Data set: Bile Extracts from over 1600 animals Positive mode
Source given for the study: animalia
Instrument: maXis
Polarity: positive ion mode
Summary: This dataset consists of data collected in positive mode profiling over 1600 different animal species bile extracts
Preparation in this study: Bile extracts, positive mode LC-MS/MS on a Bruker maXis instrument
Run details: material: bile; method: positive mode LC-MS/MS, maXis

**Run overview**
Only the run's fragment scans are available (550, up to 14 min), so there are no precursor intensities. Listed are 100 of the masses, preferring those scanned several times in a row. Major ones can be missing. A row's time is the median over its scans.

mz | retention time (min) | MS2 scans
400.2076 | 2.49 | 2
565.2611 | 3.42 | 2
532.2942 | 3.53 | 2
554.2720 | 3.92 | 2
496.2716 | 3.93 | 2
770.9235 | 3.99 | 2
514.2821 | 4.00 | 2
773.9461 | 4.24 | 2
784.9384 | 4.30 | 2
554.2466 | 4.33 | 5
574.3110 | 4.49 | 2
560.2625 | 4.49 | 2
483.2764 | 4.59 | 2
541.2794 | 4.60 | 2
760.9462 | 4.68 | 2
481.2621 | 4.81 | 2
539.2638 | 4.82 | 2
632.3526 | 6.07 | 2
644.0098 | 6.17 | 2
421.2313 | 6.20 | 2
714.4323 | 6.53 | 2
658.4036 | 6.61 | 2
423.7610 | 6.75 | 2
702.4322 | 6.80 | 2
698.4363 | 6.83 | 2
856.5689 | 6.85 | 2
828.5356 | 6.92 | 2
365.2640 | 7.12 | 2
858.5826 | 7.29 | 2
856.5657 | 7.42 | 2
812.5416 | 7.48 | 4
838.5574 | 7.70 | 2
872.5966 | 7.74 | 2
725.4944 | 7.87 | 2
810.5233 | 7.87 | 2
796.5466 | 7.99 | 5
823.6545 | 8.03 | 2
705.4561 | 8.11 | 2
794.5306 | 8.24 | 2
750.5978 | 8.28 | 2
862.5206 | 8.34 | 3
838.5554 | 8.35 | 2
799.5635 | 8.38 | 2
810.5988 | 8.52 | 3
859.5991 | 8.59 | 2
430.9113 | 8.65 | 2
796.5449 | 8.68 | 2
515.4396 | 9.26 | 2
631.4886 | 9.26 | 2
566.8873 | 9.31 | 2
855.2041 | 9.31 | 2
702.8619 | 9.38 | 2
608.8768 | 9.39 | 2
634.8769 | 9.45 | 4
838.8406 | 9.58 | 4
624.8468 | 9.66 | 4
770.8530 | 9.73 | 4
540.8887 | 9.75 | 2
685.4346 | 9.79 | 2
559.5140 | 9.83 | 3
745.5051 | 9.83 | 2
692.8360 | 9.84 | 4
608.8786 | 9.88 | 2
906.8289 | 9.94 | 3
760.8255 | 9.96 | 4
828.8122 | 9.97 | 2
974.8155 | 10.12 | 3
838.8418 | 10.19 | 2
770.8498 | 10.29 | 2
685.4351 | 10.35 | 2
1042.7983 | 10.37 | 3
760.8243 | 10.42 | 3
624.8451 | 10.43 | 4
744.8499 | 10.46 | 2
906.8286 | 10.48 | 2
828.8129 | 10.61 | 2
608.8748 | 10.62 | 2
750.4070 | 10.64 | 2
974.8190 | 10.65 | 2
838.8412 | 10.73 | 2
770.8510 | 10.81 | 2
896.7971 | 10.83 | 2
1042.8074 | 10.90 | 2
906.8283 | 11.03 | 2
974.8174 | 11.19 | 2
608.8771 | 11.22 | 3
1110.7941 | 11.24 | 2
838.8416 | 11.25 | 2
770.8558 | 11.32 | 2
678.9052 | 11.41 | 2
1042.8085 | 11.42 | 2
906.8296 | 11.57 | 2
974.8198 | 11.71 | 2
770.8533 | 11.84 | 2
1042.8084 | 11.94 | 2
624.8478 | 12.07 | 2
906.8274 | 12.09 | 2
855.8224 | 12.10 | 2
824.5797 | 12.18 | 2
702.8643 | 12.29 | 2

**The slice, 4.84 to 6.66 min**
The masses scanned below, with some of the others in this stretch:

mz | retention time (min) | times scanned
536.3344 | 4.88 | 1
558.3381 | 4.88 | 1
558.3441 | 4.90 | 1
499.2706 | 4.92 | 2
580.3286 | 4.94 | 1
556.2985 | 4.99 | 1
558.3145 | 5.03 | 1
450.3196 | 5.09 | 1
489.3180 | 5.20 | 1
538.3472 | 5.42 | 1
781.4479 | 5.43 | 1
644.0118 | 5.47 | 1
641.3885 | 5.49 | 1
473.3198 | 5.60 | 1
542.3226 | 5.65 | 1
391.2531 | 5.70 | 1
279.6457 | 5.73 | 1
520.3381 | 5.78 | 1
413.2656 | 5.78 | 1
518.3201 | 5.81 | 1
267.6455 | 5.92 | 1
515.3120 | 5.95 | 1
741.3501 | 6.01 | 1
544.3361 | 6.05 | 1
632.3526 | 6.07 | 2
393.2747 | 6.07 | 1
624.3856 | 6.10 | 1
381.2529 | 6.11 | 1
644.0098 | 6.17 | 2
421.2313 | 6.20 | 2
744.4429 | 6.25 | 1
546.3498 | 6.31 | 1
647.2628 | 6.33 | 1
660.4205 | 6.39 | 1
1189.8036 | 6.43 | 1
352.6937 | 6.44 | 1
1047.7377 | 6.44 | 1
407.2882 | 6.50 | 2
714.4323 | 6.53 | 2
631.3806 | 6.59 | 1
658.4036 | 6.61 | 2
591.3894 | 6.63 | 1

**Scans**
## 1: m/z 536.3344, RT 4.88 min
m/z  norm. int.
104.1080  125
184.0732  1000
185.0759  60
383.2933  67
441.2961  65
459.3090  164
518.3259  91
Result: Likely the lipid PC 18:1 (C26H50NO8P, [M+H]+).
Annotated peaks:
  m/z 518.3259 C26H49NO7P+ (loss of H2O)
  m/z 459.3090 C21H48O8P+ (loss of C5H3N)
  m/z 441.2961 C21H46O7P+ (loss of C5H5NO)
  m/z 383.2933 C19H44O5P+

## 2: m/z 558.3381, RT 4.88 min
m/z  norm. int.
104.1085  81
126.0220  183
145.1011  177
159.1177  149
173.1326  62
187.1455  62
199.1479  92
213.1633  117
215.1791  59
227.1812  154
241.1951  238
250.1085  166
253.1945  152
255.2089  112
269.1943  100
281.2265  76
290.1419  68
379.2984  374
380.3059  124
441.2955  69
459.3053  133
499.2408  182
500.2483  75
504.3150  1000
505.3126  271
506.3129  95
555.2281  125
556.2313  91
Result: Small ions: 173.1326 C13H17+, 159.1177 C12H15+, 145.1011 C11H13+. No formula scored well. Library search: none.

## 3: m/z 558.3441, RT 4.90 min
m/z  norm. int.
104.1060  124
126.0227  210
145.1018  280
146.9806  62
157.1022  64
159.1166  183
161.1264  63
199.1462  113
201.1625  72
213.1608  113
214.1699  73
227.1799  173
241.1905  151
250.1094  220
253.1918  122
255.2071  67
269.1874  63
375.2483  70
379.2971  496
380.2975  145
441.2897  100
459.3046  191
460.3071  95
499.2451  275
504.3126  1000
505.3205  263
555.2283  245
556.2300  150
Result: Tentatively CC(CCCC(C)C1CCC2C3C(O)CC4CC(O)CCC4(C)C3CC(O)C12C)C(=O)NCCS(=O)(=O)O or a related isomer (C29H51NO7S, [M+H]+). Likely class: Steroids and steroid derivatives.
Annotated peaks:
  m/z 505.3205 C26H49O7S+ (loss of C3H3N)
  m/z 504.3126 C29H46NO4S+ (loss of 3 H2O)
  m/z 441.2897 C21H45O7S+
  m/z 379.2971 C27H39O+
  m/z 250.1094 C10H20NO4S+
  m/z 227.1799 C17H23+
  m/z 201.1625 C15H21+
  m/z 159.1166 C12H15+
  m/z 145.1018 C11H13+
  m/z 126.0227 C2H8NO3S+
  m/z 104.1060 C5H14NO+
Chance of each structure for C29H51NO7S [M+H]+:
  CC(CCCC(C)C1CCC2C3C(O)CC4CC(O)CCC4(C)C3CC(O)C12C)C(=O)NCCS(=O)(=O)O, p=40%
  CC(CCCC(C)C1CCC2C3C(O)CC4CC(O)CC(O)C4(C)C3CCC12C)C(=O)NCCS(=O)(=O)O, p=6%
  none of these, p=54%

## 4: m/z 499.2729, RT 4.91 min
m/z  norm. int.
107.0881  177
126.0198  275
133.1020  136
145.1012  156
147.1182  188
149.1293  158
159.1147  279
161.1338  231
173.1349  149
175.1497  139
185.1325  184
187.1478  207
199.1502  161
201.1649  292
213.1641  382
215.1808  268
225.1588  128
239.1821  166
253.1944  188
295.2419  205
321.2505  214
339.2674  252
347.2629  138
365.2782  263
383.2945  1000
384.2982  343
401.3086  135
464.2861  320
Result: Best ion formula, uncertain: C26H43O7S+.

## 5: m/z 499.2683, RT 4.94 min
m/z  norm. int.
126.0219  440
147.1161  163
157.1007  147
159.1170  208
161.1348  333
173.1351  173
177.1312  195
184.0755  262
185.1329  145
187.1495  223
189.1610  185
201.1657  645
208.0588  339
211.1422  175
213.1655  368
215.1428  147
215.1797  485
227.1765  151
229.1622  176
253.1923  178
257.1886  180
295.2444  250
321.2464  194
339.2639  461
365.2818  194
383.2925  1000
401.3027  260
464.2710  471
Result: Best ion formula, uncertain: C26H43O7S+. A better scan would help confirm this.

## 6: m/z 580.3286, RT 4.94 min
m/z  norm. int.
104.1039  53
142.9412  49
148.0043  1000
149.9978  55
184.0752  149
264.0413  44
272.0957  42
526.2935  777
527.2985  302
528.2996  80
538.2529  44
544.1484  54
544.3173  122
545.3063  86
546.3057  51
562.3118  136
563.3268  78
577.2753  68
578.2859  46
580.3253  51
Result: Comes out with scan 3, and together they fit one molecule, C29H51NO7S, as [M+H]+ there and [M+Na]+ here. That would make the ion C29H51NNaO7S+.
Annotated peaks:
  m/z 580.3253 precursor
  m/z 272.0957 C12H18NO4S+
  m/z 149.9978 C5H5NNaOS+
  m/z 148.0043 C2H7NNaO3S+
  m/z 142.9412 C2NaO4S+

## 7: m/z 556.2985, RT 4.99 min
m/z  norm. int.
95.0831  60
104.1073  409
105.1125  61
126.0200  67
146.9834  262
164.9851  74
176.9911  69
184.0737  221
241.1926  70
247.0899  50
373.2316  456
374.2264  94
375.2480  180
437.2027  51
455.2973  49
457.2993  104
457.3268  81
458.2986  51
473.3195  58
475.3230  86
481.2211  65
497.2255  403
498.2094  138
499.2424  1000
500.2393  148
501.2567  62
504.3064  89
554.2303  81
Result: Likely the lipid PC 18:2 (C26H48NO8P, [M+Na]+). A better scan would help confirm this.
Annotated peaks:
  m/z 501.2567 C23H43NaO8P+ (loss of C3H5N)
  m/z 500.2393 C22H40NNaO8P+ (loss of C4H8)
  m/z 499.2424 C23H41NaO8P+ (loss of C3H7N)
  m/z 497.2255 C23H39NaO8P+ (loss of C3H9N)
  m/z 458.2986 C22H46NNaO5P+ (loss of C4H2O3)
  m/z 375.2480 C21H36NaO4+
  m/z 176.9911 C3H7NaO5P+
  m/z 146.9834 C4H4O4P+
  m/z 104.1073 C5H14NO+

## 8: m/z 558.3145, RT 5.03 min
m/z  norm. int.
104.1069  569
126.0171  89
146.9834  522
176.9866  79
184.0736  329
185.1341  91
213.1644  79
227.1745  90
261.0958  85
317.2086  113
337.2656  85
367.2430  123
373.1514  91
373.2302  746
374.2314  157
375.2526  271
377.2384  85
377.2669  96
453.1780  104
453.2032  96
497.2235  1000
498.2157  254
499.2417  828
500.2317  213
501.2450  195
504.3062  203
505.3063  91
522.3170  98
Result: Best ion formula, uncertain: C26H50NNaO8P+.
Annotated peaks:
  m/z 499.2417 C23H41NaO8P+ (loss of C3H9N)
  m/z 367.2430 C19H36NaO5+
  m/z 317.2086 C18H30NaO3+
  m/z 213.1644 C16H21+
  m/z 146.9834 C4H4O4P+
  m/z 126.0171 C3H5NNaO3+
  m/z 104.1069 C5H14NO+

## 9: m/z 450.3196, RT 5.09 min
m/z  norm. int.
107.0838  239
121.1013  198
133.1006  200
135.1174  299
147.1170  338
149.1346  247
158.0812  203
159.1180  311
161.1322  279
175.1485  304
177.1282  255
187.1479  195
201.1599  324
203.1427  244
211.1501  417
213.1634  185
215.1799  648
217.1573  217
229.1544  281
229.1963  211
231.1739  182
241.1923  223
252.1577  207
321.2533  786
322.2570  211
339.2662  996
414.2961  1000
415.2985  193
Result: The ion is C26H44NO5+. Likely class: Steroids and steroid derivatives.
Annotated peaks:
  m/z 339.2662 C24H35O+
  m/z 252.1577 C14H22NO3+
  m/z 231.1739 C16H23O+
  m/z 229.1963 C17H25+
  m/z 217.1573 C15H21O+
  m/z 215.1799 C16H23+
  m/z 213.1634 C16H21+
  m/z 203.1427 C14H19O+
  m/z 187.1479 C14H19+
  m/z 177.1282 C12H17O+
  m/z 175.1485 C13H19+
  m/z 161.1322 C12H17+
  m/z 158.0812 C7H12NO3+
  m/z 147.1170 C11H15+
  m/z 135.1174 C10H15+
  m/z 133.1006 C10H13+
  m/z 121.1013 C9H13+

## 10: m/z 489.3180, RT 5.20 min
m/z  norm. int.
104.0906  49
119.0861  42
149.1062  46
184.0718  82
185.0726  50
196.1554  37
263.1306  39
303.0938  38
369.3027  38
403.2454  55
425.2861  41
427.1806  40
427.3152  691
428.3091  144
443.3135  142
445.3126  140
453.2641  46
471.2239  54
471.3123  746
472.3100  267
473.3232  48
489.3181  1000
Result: The ion is C27H46NaO6+. A better scan would help confirm this.

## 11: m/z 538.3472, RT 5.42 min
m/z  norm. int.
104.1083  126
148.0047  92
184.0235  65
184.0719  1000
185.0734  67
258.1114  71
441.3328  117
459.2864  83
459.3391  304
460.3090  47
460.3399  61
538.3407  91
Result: The ion is C26H53NO8P+.
Annotated peaks:
  m/z 459.2864 C24H44O6P+
  m/z 441.3328 C22H50O6P+ (loss of C4H3NO2)
  m/z 184.0235 C7H6NO5+

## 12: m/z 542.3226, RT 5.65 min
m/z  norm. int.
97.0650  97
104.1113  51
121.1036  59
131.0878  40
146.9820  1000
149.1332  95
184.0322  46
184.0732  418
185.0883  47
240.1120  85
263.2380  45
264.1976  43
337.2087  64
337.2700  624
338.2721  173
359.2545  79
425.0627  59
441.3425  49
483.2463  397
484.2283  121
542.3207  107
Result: Likely formula C26H50NO7P ([M+Na]+, ion C26H50NNaO7P+). Likely class: Glycerophospholipids.
Annotated peaks:
  m/z 542.3207 precursor
  m/z 483.2463 C23H41NaO7P+ (loss of C3H9N)
  m/z 359.2545 C21H36NaO3+
  m/z 337.2700 C19H38NaO3+
  m/z 263.2380 C18H31O+
  m/z 149.1332 C11H17+
  m/z 146.9820 C2H5NaO4P+
  m/z 97.0650 C6H9O+

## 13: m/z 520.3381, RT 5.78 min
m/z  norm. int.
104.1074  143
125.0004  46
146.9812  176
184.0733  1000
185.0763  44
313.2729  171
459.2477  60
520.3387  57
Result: Tentatively the lipid LPC 18:2 (C26H50NO7P, [M+H]+).
Annotated peaks:
  m/z 520.3387 precursor
  m/z 313.2729 C19H37O3+
  m/z 125.0004 C2H6O4P+
  m/z 104.1074 C5H14NO+

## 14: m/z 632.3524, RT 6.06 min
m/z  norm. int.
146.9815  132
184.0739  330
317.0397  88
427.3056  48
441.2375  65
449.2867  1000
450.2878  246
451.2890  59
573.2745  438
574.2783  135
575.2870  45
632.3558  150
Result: Tentatively the lipid PC 21:1;O2 (C29H56NO10P, [M+Na]+).
Annotated peaks:
  m/z 632.3558 precursor
  m/z 441.2375 C21H39NaO6P+
  m/z 427.3056 C24H43O6+
  m/z 146.9815 C2H5NaO4P+

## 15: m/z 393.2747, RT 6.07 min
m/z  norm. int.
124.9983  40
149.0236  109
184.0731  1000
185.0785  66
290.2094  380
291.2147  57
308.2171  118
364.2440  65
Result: Tentative formulas, best first: C22H37N2O4+, score 0.14. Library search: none.

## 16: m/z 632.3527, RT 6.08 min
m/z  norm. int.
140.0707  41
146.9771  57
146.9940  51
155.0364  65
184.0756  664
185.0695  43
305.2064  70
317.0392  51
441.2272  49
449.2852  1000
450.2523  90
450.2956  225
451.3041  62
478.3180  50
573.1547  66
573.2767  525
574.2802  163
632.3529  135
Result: Tentatively the lipid PC 21:1;O2 (C29H56NO10P, [M+Na]+).
Annotated peaks:
  m/z 632.3529 precursor
  m/z 573.2767 C26H47NaO10P+ (loss of C3H9N)
  m/z 449.2852 C24H42NaO6+
  m/z 441.2272 C19H38O9P+
  m/z 140.0707 C7H10NO2+

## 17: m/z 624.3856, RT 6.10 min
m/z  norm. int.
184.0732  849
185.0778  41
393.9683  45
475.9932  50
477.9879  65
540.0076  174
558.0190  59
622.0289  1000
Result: Best ion formula, uncertain: C30H59NO10P+. Some main peaks are unassigned, so the spectrum may be mixed.

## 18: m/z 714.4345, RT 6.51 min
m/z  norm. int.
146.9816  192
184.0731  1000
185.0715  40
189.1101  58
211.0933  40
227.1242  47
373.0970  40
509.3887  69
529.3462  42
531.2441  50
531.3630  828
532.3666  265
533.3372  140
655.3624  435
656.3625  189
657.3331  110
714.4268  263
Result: The ion is C35H66NNaO10P+. Likely class: Glycerophospholipids.
Annotated peaks:
  m/z 714.4268 precursor
  m/z 656.3625 C32H58NaO10P+•
  m/z 533.3372 C29H51NaO5P+
  m/z 227.1242 C10H20NaO4+
  m/z 211.0933 C9H16NaO4+
  m/z 146.9816 C2H5NaO4P+

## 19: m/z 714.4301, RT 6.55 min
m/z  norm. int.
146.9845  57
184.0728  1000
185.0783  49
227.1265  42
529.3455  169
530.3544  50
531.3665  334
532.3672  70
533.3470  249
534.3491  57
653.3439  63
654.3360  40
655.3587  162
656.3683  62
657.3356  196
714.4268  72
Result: Best ion formula, uncertain: C35H66NNaO10P+.
Annotated peaks:
  m/z 714.4268 precursor
  m/z 655.3587 C32H57NaO10P+ (loss of C3H9N)
  m/z 530.3544 C26H54NNaO6P+
  m/z 529.3455 C32H50O4P+
  m/z 146.9845 C4H4O4P+

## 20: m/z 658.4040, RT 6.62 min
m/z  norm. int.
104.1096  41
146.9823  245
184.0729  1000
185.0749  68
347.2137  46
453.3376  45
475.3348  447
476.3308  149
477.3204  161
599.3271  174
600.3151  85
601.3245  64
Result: Best ion formula, uncertain: C32H62NNaO9P+.
Annotated peaks:
  m/z 477.3204 C26H46NaO6+
  m/z 475.3348 C29H48O3P+
  m/z 453.3376 C30H45O3+
  m/z 146.9823 C2H5NaO4P+

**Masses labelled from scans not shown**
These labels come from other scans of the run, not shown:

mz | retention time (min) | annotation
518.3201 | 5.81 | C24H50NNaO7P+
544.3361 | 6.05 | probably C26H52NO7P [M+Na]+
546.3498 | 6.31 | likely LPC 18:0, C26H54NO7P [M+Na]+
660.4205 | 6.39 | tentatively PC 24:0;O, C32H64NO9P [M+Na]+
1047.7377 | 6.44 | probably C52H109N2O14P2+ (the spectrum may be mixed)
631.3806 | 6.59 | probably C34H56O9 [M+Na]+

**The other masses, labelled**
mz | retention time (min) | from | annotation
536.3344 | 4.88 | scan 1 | likely PC 18:1, C26H50NO8P [M+H]+
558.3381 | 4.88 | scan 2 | unlabelled
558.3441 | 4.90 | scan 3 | tentatively CC(CCCC(C)C1CCC2C3C(O)CC4CC(O)CCC4(C)C3CC(O)C12C)C(=O)NCCS(=O)(=O)O or an isomer, C29H51NO7S [M+H]+
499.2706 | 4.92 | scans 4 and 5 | tentatively C26H43O7S+
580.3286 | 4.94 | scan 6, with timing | probably [M+Na]+ of the molecule that gives 558.3441 (C29H51NO7S)
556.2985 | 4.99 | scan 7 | likely PC 18:2, C26H48NO8P [M+Na]+
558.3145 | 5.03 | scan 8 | tentatively C26H50NNaO8P+
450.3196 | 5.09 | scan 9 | C26H44NO5+
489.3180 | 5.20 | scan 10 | probably C27H46NaO6+
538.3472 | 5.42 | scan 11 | C26H53NO8P+
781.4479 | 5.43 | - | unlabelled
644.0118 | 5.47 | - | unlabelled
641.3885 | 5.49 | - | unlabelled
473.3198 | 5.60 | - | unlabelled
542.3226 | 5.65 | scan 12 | probably C26H50NO7P [M+Na]+
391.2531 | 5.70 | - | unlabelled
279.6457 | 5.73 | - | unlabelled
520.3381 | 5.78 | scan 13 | tentatively LPC 18:2, C26H50NO7P [M+H]+
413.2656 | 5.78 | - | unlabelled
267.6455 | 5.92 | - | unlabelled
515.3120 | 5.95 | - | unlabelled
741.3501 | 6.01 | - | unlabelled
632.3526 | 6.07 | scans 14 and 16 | tentatively PC 21:1;O2, C29H56NO10P [M+Na]+
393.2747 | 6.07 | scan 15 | unlabelled
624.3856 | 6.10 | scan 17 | tentatively C30H59NO10P+ (the spectrum may be mixed)
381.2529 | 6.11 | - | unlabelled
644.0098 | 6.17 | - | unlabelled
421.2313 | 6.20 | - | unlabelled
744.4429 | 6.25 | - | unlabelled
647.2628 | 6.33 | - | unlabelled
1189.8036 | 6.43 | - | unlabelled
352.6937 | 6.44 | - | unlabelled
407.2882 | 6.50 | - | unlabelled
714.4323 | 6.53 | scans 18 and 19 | C35H66NNaO10P+
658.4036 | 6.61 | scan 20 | tentatively C32H62NNaO9P+
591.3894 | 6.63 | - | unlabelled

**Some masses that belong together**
- At 4.90 min, 2 masses probably come from one molecule, tentatively CC(CCCC(C)C1CCC2C3C(O)CC4CC(O)CCC4(C)C3CC(O)C12C)C(=O)NCCS(=O)(=O)O or an isomer (C29H51NO7S): 558.3441 [M+H]+ and 580.3286 [M+Na]+.